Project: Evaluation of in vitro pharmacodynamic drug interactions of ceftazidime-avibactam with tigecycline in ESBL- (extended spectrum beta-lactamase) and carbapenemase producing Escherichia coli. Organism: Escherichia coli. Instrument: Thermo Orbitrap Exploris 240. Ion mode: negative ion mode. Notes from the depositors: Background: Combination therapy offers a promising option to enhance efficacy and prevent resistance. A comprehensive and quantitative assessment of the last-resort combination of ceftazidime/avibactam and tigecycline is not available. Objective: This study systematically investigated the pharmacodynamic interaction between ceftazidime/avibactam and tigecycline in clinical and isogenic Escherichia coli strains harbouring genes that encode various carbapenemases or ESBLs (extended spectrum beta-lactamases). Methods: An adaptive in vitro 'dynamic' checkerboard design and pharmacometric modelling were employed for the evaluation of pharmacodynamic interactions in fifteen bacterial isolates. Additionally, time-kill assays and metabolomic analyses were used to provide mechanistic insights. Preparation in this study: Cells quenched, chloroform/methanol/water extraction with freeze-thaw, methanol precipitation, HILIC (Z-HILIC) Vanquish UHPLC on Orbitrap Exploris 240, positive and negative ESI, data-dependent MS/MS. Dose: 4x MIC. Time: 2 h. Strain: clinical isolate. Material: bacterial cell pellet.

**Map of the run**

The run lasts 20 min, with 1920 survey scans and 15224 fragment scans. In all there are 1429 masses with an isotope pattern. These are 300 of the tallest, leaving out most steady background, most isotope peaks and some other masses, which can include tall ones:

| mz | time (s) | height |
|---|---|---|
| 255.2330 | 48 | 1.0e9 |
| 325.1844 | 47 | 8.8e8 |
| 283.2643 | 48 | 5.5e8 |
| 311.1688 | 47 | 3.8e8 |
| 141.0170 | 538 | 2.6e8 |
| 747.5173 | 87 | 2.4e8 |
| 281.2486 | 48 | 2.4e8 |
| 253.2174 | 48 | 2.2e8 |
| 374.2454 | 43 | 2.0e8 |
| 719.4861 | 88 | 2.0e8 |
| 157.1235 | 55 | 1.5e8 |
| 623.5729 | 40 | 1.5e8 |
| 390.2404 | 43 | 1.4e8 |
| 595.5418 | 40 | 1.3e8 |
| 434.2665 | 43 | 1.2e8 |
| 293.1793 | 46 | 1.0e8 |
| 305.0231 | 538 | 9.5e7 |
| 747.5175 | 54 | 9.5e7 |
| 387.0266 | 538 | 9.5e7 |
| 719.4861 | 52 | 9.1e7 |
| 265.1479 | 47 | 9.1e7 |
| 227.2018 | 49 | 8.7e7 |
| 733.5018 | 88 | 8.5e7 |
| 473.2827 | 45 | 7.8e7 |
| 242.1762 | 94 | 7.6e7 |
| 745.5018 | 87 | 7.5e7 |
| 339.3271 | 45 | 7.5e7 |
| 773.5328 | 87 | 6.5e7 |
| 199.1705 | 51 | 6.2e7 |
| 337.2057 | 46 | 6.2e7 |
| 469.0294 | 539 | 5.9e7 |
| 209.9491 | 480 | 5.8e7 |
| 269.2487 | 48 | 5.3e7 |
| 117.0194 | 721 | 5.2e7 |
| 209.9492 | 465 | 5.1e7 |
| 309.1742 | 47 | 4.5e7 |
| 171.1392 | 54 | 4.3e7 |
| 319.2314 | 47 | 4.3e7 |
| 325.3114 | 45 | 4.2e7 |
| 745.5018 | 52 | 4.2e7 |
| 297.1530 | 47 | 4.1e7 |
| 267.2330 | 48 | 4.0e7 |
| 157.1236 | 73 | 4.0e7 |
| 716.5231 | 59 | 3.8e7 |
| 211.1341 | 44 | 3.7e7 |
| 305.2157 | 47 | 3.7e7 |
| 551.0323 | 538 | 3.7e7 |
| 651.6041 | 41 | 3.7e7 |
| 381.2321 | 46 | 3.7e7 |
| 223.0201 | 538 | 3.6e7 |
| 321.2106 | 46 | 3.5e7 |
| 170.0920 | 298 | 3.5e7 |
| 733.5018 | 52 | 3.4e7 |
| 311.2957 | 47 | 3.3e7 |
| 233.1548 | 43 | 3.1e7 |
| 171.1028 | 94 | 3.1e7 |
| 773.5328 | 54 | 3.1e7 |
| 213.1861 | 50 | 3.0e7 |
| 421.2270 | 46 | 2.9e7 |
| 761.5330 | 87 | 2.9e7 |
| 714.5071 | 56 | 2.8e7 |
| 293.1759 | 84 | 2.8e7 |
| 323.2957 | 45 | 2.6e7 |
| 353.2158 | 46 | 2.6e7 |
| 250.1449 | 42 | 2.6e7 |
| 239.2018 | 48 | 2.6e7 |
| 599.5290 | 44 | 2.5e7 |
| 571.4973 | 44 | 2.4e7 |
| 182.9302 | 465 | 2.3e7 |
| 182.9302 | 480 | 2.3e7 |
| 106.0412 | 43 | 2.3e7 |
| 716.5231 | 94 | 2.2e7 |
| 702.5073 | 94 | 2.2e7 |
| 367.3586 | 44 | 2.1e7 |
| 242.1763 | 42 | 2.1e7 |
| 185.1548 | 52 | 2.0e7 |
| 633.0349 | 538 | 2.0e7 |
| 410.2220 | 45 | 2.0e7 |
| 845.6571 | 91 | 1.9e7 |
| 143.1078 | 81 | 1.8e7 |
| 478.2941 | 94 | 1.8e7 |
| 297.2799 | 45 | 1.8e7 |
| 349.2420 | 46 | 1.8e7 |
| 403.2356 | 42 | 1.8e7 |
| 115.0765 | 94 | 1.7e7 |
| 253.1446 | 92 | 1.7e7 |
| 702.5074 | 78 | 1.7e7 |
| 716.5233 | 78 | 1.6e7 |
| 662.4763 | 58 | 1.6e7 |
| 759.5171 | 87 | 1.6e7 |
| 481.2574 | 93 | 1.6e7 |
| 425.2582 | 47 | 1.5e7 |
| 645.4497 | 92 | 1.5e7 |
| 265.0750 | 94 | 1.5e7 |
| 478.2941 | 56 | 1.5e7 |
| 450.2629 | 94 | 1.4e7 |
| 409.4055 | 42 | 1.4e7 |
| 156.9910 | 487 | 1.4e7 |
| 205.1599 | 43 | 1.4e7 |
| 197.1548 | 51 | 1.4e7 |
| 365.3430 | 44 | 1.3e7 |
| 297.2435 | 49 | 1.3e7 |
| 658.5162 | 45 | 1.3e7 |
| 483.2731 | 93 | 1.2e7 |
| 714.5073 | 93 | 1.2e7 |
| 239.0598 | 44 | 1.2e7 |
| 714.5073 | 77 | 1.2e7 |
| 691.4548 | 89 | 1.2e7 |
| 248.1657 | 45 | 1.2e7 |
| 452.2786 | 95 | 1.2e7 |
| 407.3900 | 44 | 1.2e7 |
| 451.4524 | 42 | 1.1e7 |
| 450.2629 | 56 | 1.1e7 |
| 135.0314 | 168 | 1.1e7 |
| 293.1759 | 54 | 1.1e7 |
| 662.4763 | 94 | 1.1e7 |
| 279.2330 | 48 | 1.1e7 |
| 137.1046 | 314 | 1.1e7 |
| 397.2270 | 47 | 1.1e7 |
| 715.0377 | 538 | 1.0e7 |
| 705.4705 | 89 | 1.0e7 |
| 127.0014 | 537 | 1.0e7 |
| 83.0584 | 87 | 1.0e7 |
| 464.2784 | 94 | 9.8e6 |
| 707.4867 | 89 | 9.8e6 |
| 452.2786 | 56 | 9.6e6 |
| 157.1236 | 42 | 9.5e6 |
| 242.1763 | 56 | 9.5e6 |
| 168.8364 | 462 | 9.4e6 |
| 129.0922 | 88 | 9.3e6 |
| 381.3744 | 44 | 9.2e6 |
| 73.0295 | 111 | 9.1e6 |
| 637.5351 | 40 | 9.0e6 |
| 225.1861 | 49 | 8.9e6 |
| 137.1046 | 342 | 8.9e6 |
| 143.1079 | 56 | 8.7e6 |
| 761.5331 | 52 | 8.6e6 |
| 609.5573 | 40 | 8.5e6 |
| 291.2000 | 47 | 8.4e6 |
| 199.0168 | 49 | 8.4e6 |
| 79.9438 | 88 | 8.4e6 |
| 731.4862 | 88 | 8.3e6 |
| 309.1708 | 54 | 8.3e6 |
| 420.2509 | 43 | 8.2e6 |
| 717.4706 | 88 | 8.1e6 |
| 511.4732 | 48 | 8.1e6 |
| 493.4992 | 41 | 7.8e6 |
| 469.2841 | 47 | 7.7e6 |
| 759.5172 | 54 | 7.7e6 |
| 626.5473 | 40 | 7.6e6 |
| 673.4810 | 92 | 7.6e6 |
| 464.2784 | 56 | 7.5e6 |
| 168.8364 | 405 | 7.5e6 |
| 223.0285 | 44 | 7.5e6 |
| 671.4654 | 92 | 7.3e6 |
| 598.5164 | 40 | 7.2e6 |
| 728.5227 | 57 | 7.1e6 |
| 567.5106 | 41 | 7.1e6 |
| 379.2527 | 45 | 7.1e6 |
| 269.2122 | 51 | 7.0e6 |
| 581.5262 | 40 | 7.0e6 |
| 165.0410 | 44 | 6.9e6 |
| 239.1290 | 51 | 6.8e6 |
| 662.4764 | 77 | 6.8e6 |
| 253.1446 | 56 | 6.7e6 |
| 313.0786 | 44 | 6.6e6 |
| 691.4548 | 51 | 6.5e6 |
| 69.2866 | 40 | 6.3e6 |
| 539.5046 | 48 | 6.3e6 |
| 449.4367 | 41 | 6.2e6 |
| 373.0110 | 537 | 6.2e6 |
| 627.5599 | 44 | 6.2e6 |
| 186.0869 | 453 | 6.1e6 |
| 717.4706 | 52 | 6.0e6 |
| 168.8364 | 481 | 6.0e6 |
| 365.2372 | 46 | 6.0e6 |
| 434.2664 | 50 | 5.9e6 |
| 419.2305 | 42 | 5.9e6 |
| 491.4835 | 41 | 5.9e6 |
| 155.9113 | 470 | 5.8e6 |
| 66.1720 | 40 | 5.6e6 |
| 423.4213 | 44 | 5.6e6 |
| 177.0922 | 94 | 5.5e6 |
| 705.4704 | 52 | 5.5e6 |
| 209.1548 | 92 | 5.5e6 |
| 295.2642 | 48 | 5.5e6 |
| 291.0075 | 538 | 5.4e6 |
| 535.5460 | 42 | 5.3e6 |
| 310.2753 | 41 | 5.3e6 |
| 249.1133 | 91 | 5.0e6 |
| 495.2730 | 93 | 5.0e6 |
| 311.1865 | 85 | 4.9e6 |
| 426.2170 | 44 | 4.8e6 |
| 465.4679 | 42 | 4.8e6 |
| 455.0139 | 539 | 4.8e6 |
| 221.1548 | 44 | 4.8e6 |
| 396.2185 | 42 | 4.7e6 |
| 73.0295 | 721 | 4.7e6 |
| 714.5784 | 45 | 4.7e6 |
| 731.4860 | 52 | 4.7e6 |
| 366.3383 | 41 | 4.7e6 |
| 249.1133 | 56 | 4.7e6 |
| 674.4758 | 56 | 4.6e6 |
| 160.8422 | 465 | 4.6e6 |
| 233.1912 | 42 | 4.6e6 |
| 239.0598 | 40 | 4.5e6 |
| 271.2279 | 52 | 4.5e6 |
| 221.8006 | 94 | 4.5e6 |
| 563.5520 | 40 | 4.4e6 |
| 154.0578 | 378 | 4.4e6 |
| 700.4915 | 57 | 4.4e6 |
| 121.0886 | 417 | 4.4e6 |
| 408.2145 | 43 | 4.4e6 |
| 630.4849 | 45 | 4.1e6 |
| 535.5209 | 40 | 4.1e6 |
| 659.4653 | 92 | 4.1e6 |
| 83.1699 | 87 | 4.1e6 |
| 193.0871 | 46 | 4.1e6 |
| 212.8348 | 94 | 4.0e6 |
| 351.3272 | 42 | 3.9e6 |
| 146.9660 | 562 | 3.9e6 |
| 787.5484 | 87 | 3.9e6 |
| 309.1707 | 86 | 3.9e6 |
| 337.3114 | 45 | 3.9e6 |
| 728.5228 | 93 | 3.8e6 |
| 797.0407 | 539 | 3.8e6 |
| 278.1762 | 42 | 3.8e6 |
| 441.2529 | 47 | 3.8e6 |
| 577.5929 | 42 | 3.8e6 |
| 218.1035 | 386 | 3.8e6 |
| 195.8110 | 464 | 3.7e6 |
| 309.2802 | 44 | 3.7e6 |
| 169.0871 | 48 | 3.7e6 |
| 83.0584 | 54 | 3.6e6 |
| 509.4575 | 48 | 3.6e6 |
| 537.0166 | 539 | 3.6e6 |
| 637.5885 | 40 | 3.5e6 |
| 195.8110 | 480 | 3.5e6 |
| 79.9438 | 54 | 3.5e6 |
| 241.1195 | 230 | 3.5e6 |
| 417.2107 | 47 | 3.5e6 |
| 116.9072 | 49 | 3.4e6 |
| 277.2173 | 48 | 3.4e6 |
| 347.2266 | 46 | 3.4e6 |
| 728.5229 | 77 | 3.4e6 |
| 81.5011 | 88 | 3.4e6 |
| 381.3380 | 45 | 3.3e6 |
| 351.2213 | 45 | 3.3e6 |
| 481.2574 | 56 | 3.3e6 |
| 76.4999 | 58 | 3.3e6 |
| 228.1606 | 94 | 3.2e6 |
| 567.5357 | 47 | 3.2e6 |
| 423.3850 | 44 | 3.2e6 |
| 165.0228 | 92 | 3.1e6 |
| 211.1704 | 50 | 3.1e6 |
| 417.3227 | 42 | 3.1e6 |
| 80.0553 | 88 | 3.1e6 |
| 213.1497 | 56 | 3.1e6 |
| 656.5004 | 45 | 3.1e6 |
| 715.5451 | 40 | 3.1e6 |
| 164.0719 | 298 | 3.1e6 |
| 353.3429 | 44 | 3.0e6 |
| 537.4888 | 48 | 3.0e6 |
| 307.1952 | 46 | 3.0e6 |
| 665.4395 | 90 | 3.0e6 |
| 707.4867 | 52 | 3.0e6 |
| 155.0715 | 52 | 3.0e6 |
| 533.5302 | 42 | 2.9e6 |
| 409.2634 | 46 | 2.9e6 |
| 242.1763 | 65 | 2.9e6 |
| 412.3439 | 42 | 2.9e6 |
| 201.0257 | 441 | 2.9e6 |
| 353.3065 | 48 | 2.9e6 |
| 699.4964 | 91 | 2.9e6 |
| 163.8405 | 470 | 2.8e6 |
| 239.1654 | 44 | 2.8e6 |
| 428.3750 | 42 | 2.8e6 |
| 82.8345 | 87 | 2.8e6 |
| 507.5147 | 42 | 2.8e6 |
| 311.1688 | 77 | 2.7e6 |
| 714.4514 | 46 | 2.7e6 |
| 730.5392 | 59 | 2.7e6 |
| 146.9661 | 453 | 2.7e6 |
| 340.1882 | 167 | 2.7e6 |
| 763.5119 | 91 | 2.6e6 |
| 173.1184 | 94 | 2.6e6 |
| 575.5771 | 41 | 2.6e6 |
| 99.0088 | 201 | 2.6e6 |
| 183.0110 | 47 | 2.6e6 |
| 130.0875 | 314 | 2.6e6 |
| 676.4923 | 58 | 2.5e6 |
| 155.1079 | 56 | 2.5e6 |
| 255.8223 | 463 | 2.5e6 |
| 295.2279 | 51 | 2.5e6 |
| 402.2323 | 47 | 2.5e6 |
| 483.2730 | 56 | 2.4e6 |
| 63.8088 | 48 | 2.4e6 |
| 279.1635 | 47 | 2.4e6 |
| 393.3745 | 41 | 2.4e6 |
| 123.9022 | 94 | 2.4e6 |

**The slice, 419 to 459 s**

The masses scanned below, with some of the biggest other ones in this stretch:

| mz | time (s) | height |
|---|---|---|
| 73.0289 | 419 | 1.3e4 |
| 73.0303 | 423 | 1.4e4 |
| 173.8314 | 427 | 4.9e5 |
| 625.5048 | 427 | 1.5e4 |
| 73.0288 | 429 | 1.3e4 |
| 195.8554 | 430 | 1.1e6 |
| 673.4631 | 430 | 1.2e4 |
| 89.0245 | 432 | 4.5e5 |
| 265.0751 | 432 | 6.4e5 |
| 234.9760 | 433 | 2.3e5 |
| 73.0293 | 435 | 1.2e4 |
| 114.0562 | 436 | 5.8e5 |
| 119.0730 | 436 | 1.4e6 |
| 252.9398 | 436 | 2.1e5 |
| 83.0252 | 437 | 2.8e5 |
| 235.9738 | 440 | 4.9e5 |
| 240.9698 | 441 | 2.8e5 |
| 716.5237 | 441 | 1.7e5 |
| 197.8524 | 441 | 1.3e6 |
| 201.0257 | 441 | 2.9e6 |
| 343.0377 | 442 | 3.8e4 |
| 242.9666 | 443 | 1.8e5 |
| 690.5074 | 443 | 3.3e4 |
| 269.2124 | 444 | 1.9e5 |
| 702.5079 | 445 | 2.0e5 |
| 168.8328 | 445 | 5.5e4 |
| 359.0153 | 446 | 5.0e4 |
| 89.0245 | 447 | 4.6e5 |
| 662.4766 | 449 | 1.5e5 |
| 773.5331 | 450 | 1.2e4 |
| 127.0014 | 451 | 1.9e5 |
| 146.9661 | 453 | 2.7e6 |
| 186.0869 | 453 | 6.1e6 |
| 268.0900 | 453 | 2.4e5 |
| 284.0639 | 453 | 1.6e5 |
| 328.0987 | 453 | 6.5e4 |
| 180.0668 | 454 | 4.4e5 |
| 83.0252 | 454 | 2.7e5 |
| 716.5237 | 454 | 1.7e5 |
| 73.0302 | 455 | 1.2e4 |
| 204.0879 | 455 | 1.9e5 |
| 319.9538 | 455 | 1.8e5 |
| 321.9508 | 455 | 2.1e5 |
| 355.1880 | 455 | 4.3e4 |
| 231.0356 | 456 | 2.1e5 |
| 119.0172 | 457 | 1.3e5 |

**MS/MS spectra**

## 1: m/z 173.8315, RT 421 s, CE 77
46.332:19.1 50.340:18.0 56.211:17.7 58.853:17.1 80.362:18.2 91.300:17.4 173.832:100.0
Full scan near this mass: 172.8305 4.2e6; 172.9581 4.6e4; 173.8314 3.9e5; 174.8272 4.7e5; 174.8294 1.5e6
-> Likely inorganic or metal-containing ion. A better scan would help confirm this. (p = 0.78)

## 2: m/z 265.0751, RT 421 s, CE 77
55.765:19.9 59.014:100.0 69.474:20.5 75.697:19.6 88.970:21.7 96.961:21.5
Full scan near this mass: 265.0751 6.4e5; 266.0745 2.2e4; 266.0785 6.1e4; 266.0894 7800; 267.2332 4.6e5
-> C10H17O6S-; most likely C10H18O6S as [M-H]-. No structure assigned. (p = 0.86).
Peak assignments:
96.961: HO4S- (C10H16O2 lost)
88.970: C2HO2S- (C8H16O4 lost)
59.014: C2H3O2-

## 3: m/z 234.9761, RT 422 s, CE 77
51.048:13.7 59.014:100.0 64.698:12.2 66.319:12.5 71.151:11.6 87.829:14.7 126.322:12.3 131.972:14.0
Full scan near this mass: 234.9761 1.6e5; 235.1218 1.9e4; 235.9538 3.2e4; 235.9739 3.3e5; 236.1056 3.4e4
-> Likely inorganic or metal-containing ion. A better scan would help confirm this. (p = 0.78)

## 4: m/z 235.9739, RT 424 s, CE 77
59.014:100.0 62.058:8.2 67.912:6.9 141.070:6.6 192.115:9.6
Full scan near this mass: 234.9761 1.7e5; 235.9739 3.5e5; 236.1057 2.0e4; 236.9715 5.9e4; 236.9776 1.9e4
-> Unknown.

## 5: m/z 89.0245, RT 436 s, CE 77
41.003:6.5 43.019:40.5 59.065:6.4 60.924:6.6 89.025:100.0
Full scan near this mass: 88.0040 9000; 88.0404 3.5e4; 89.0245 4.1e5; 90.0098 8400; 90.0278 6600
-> The ion is C3H5O3-. (p = 1.00).
Peak assignments:
89.025: C3H5O3- precursor
43.019: C2H3O- (CH2O2 lost)
41.003: C2HO- (CH4O2 lost)

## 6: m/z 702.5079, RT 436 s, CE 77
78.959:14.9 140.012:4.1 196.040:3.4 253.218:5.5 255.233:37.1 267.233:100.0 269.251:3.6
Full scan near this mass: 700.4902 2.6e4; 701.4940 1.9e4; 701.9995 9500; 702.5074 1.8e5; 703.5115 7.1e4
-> Level 3: PE 16:0_17:1 | C38H74NO8P | [M-H]-.
Peak assignments:
267.233: C17H31O2-
255.233: C16H31O2-
253.218: C16H29O2-
140.012: C2H7NO4P-
78.959: O3P-

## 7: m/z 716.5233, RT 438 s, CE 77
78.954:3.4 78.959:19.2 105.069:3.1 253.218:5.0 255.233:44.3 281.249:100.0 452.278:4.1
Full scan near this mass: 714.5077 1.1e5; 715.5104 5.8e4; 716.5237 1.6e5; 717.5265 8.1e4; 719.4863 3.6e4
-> C39H75NO8P-; most likely C39H76NO8P as [M-H]-. No structure assigned. (p = 0.97). Class: Glycerophospholipids.
Peak assignments:
452.278: C21H43NO7P-
281.249: C18H33O2-
255.233: C16H31O2-
253.218: C16H29O2-
78.959: O3P-

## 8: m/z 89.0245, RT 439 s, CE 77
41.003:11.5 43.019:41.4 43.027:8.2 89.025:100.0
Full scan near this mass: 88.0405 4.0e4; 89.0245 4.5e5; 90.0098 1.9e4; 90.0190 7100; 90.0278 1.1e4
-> The ion is C3H5O3-. (p = 1.00).
Peak assignments:
89.025: C3H5O3- precursor
43.019: C2H3O- (CH2O2 lost)
41.003: C2HO- (CH4O2 lost)

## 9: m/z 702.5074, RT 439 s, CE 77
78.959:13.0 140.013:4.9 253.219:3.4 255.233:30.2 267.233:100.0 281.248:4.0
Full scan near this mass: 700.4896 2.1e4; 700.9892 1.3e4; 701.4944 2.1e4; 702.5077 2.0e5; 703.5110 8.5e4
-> phosphatidylethanolamine; PE 16:0_17:1; C38H74NO8P; [M-H]-. Double-bond positions are not determined.
Peak assignments:
281.248: C18H33O2-
267.233: C17H31O2-
255.233: C16H31O2-
78.959: O3P-

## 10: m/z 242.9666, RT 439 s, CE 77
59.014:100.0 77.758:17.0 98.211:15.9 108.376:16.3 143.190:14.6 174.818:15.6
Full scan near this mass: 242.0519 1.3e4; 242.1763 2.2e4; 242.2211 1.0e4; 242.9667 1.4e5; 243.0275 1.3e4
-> Tentative composition C9H8BrO3-. A better scan would help confirm this. (p = 0.70).
Peak assignments:
59.014: C2H3O2- (C7H5BrO lost)
Candidates for C9H9BrO3 [M-H]-, with the chance of each:
17% (3-bromo-4-hydroxyphenyl)methyl acetate, CC(=O)OCc1ccc(O)c(Br)c1
83% not listed

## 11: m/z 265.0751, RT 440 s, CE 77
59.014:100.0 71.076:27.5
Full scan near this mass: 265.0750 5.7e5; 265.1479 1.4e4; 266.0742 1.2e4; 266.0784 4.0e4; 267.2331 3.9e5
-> C10H17O6S-; most likely C10H18O6S as [M-H]-. No structure assigned. A better scan would help confirm this. (p = 0.73).
Peak assignments:
59.014: C2H3O2-

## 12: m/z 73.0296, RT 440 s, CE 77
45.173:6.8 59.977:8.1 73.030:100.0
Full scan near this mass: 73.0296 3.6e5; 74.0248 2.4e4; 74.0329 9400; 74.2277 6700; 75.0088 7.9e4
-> The ion is C3H5O2-. A better scan would help confirm this.

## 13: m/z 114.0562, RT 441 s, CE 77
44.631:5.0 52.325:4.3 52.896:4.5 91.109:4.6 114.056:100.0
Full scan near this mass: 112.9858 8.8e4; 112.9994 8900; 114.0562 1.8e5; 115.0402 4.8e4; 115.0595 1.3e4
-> The ion is C5H8NO2-. A better scan would help confirm this.

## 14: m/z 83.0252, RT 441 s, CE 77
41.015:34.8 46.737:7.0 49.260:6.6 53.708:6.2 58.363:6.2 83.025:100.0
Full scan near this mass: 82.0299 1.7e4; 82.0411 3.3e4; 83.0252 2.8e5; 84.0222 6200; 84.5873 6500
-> The ion is C3H3N2O-. A better scan would help confirm this. (p = 0.98).
Candidates for C3H4N2O [M-H]-, with the chance of each:
29% 1,3-Dihydroimidazol-2-one, O=c1[nH]cc[nH]1
4% Cyanoacetamide, N#CCC(N)=O
3% 4H-1,3-oxazol-5-imine, N=C1CN=CO1
64% not listed

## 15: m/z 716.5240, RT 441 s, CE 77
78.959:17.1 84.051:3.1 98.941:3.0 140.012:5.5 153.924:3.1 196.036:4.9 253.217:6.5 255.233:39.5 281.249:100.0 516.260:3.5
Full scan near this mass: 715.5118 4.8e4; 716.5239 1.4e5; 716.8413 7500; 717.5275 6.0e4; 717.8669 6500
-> Lipid: PE 16:0_18:1 (C39H76NO8P, [M-H]-).
Peak assignments:
281.249: C18H33O2-
255.233: C16H31O2-
253.217: C16H29O2-
140.012: C2H7NO4P-
78.959: O3P-

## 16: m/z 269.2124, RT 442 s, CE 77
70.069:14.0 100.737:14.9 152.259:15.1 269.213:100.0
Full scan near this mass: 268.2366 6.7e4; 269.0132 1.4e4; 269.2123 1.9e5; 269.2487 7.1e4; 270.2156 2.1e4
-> The ion is C16H29O3-. Possibly formed in the source.

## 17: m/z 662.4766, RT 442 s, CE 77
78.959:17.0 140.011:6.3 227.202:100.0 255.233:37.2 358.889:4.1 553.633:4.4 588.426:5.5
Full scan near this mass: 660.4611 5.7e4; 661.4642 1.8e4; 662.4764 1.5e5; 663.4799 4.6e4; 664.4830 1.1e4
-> Fragments are those of a phosphatidylethanolamine. Mass fits PE 14:0_16:0, C35H70NO8P, as [M-H]-.
Peak assignments:
255.233: C16H31O2-
227.202: C14H27O2-
140.011: C2H7NO4P-
78.959: O3P-

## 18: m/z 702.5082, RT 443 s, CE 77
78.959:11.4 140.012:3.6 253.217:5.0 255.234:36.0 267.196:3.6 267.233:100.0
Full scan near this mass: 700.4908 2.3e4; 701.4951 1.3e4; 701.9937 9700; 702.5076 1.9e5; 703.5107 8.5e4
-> phosphatidylethanolamine; PE 16:0_17:1; C38H74NO8P; [M-H]-.
Peak assignments:
267.233: C17H31O2-
255.234: C16H31O2-
253.217: C16H29O2-
78.959: O3P-

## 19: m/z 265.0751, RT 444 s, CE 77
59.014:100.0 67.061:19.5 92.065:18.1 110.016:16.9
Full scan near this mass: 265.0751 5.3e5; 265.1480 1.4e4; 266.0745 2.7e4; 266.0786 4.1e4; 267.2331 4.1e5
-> Tentative composition C10H17O6S-. (p = 0.52).
Peak assignments:
59.014: C2H3O2-

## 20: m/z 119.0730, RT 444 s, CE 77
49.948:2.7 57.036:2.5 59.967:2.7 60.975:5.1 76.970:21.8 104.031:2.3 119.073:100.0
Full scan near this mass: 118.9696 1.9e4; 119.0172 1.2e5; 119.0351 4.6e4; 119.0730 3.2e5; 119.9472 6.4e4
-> Likely inorganic or metal-containing ion. (p = 0.80)

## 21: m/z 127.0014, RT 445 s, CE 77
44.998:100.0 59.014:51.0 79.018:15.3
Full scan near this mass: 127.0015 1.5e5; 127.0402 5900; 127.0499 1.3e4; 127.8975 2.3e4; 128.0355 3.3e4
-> Likely salt cluster ion: C3H4O4Na-. (p = 0.95)

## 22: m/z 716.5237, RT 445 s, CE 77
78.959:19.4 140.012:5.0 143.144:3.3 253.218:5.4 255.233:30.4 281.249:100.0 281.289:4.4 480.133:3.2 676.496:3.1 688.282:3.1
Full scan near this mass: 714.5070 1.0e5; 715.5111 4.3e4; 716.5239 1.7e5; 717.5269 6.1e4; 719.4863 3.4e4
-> Lipid: PE 16:0_18:1 (C39H76NO8P, [M-H]-). Double-bond positions are not determined.
Peak assignments:
281.249: C18H33O2-
255.233: C16H31O2-
253.218: C16H29O2-
140.012: C2H7NO4P-
78.959: O3P-

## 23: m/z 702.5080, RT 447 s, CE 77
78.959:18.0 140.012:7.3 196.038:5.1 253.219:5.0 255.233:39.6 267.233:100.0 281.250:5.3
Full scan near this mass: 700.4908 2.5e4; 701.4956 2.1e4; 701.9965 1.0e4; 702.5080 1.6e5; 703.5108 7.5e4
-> phosphatidylethanolamine; PE 16:0_17:1; C38H74NO8P; [M-H]-.
Peak assignments:
267.233: C17H31O2-
255.233: C16H31O2-
196.038: C5H11NO5P-
140.012: C2H7NO4P-
78.959: O3P-

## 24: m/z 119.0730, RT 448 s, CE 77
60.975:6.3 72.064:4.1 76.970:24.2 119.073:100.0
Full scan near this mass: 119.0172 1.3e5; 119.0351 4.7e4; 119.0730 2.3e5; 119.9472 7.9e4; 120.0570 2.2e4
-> Likely inorganic or metal-containing ion. A better scan would help confirm this. (p = 0.78)

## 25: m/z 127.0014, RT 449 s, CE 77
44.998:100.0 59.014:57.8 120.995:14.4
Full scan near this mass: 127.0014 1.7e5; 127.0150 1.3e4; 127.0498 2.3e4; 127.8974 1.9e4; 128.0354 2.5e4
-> Likely salt cluster ion: C3H4O4Na-. A better scan would help confirm this. (p = 0.95)

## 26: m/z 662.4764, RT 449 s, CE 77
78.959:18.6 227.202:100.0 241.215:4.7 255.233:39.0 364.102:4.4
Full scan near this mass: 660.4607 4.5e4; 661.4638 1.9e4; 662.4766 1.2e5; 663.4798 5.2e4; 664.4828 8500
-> The ion is C35H69NO8P-. (p = 1.00). Class: Glycerophospholipids.
Peak assignments:
255.233: C16H31O2-
227.202: C14H27O2-
78.959: O3P-

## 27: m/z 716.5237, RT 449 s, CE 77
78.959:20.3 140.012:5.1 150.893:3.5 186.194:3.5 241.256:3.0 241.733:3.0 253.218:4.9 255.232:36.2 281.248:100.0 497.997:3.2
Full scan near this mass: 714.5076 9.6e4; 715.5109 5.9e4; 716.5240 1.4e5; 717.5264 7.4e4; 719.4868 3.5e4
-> Fragments are those of a phosphatidylethanolamine. Mass fits PE 16:0_18:1, C39H76NO8P, as [M-H]-.
Peak assignments:
281.248: C18H33O2-
255.232: C16H31O2-
253.218: C16H29O2-
140.012: C2H7NO4P-
78.959: O3P-

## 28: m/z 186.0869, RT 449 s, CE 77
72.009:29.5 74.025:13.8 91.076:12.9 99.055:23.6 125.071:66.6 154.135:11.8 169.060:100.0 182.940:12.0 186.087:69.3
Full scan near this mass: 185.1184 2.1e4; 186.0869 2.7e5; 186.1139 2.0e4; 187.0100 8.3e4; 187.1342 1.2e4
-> Losses from the precursor: NH3 to 169.060.

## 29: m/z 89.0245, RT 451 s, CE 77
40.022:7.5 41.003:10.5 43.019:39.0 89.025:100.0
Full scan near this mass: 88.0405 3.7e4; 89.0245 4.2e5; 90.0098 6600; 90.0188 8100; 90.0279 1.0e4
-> The ion is C3H5O3-. (p = 1.00).
Peak assignments:
89.025: C3H5O3- precursor
43.019: C2H3O- (CH2O2 lost)
41.003: C2HO- (CH4O2 lost)

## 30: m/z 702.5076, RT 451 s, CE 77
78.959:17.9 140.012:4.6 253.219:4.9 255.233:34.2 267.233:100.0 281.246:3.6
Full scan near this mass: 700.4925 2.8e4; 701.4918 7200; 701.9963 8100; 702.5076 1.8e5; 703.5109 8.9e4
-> [M-H]- of PE 16:0_17:1, C38H74NO8P (rule-based lipid annotation). Chain lengths come from the fragments; sn-positions and double-bond positions are open.
Peak assignments:
267.233: C17H31O2-
255.233: C16H31O2-
140.012: C2H7NO4P-
78.959: O3P-

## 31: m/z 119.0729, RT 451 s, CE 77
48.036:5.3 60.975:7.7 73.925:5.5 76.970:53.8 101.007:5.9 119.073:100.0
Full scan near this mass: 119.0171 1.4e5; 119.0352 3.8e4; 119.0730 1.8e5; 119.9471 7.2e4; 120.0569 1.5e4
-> Likely inorganic or metal-containing ion. A better scan would help confirm this. (p = 0.78) The spectrum may be mixed.

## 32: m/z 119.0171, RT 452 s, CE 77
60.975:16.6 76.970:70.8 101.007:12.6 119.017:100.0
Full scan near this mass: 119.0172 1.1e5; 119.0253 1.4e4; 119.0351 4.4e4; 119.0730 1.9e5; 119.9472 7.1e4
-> Tentative composition C4H7O2S-. (p = 0.51) Class: Sulfonyls. The spectrum may be mixed.
Peak assignments:
119.017: C4H7O2S- precursor
101.007: C4H5OS- (H2O lost)
76.970: CHO2S- (C3H6 lost)
60.975: CHOS- (C3H6O lost)

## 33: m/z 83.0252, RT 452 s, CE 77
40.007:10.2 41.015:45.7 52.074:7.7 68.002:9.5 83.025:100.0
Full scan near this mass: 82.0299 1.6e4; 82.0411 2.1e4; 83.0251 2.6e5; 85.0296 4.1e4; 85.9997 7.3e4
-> C3H3N2O-; most likely C3H4N2O as [M-H]-. No structure assigned. (p = 0.98).
Peak assignments:
83.025: C3H3N2O- precursor
68.002: C2N2O-•
Candidates for C3H4N2O [M-H]-, with the chance of each:
43% N-cyanoacetamide, CC(=O)NC#N
57% not listed

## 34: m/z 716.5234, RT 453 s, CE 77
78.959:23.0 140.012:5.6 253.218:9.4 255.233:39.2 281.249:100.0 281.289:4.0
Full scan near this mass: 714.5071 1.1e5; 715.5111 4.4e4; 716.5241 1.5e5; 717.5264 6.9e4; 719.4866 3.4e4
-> [M-H]- of PE 16:0_18:1, C39H76NO8P (rule-based lipid annotation).
Peak assignments:
281.249: C18H33O2-
255.233: C16H31O2-
253.218: C16H29O2-
140.012: C2H7NO4P-
78.959: O3P-

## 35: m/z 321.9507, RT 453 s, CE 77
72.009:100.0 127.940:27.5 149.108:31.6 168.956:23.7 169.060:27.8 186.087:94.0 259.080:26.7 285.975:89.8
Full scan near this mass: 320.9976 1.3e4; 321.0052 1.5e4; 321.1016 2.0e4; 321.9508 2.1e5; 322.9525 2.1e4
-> Losses from the precursor: HCl to 285.975.

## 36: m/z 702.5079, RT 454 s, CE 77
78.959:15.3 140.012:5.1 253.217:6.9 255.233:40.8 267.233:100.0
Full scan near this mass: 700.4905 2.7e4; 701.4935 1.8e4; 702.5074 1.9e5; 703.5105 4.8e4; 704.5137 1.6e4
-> phosphatidylethanolamine; PE 16:0_17:1; C38H74NO8P; [M-H]-.
Peak assignments:
267.233: C17H31O2-
255.233: C16H31O2-
253.217: C16H29O2-
140.012: C2H7NO4P-
78.959: O3P-

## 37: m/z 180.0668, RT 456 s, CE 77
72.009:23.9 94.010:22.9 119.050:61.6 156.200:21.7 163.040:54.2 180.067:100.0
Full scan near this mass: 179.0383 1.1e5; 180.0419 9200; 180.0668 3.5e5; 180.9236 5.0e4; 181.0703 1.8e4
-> [M-H]- of C9H11NO3; a weak lead is Tyrosine, NC(Cc1ccc(O)cc1)C(=O)O or something close to it. (p = 0.53).
Peak assignments:
180.067: C9H10NO3- precursor
163.040: C9H7O3- (NH3 lost)
119.050: C8H7O- (CH3NO2 lost)
72.009: C2H2NO2- (C7H8O lost)
Candidates for C9H11NO3 [M-H]-, with the chance of each:
49% Tyrosine, NC(Cc1ccc(O)cc1)C(=O)O
14% 3-Hydroxyphenylalanine, NC(Cc1cccc(O)c1)C(=O)O
8% o-Tyrosine, NC(Cc1ccccc1O)C(=O)O
29% not listed

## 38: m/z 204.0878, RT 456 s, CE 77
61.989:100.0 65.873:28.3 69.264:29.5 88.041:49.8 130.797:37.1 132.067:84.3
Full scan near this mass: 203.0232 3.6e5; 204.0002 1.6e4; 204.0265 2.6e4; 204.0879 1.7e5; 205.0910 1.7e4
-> The ion is C8H14NO5-. (p = 0.98).
Peak assignments:
132.067: C5H10NO3- (C3H4O2 lost)
88.041: C3H6NO2- (C5H8O3 lost)

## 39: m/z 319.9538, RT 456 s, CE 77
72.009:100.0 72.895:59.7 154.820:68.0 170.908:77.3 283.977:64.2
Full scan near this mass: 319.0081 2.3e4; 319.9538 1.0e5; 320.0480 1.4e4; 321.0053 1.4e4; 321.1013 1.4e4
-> Likely inorganic or metal-containing ion. (p = 0.65)

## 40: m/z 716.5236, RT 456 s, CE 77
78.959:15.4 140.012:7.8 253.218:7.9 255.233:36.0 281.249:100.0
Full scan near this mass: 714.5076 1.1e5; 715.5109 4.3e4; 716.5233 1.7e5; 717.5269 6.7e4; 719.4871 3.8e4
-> The fragments point to phosphatidylethanolamine: PE 16:0_18:1, C39H76NO8P, [M-H]-. Chain lengths come from the fragments; sn-positions and double-bond positions are open.
Peak assignments:
281.249: C18H33O2-
255.233: C16H31O2-
253.218: C16H29O2-
140.012: C2H7NO4P-
78.959: O3P-

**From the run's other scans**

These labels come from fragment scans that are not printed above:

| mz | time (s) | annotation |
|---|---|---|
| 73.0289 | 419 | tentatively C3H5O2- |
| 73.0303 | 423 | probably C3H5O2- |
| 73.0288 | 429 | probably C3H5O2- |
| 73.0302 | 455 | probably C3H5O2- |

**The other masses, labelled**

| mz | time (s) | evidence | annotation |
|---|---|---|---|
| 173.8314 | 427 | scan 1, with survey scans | probably an isotope peak of 171.8344 |
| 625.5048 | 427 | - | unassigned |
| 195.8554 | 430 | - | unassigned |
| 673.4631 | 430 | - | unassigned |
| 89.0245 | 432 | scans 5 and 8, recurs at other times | C3H5O3- (perhaps background, or a peak's tail) |
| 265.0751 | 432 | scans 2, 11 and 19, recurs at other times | probably C10H18O6S [M-H]- (perhaps background, or a peak's tail) |
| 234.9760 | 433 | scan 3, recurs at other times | probably an inorganic or metal-containing ion (perhaps background, or a peak's tail) |
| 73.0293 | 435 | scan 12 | probably C3H5O2- |
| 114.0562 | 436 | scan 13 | probably C5H8NO2- |
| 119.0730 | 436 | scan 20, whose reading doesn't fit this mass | unassigned |
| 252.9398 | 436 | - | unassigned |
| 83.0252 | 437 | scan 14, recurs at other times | probably C3H3N2O- (perhaps background, or a peak's tail) |
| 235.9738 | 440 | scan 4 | unassigned |
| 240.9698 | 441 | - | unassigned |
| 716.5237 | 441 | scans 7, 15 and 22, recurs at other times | PE 16:0_18:1, C39H76NO8P [M-H]- (perhaps background, or a peak's tail) |
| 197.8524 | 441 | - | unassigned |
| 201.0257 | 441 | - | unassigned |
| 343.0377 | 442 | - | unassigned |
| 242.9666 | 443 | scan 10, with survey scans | probably an isotope peak of 240.9698, and not the ion that its scan alone suggests |
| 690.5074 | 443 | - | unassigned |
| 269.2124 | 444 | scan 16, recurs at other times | probably C16H29O3- (perhaps background, or a peak's tail) |
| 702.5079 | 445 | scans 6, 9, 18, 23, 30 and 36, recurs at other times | PE 16:0_17:1, C38H74NO8P [M-H]- (perhaps background, or a peak's tail) |
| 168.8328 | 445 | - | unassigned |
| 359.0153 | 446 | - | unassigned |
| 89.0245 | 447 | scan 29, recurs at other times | C3H5O3- (perhaps background, or a peak's tail) |
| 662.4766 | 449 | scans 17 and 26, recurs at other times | PE 14:0_16:0, C35H70NO8P [M-H]- (perhaps background, or a peak's tail) |
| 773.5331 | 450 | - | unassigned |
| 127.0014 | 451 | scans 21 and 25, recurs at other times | probably a salt cluster ion (perhaps background, or a peak's tail) |
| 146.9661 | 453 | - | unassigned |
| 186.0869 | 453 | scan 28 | unassigned |
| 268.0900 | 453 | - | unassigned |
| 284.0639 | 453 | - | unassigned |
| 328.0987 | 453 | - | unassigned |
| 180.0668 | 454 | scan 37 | tentatively Tyrosine or an isomer, C9H11NO3 [M-H]- |
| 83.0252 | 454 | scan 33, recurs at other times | probably C3H4N2O [M-H]- (perhaps background, or a peak's tail) |
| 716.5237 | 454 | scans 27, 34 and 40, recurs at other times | PE 16:0_18:1, C39H76NO8P [M-H]- (perhaps background, or a peak's tail) |
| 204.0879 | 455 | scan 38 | C8H14NO5- |
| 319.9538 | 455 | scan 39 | probably an inorganic or metal-containing ion |
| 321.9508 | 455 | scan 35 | unassigned |
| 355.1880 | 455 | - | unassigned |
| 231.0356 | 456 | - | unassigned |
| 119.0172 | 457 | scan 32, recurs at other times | tentatively C4H7O2S- (the spectrum may be mixed) (perhaps background, or a peak's tail) |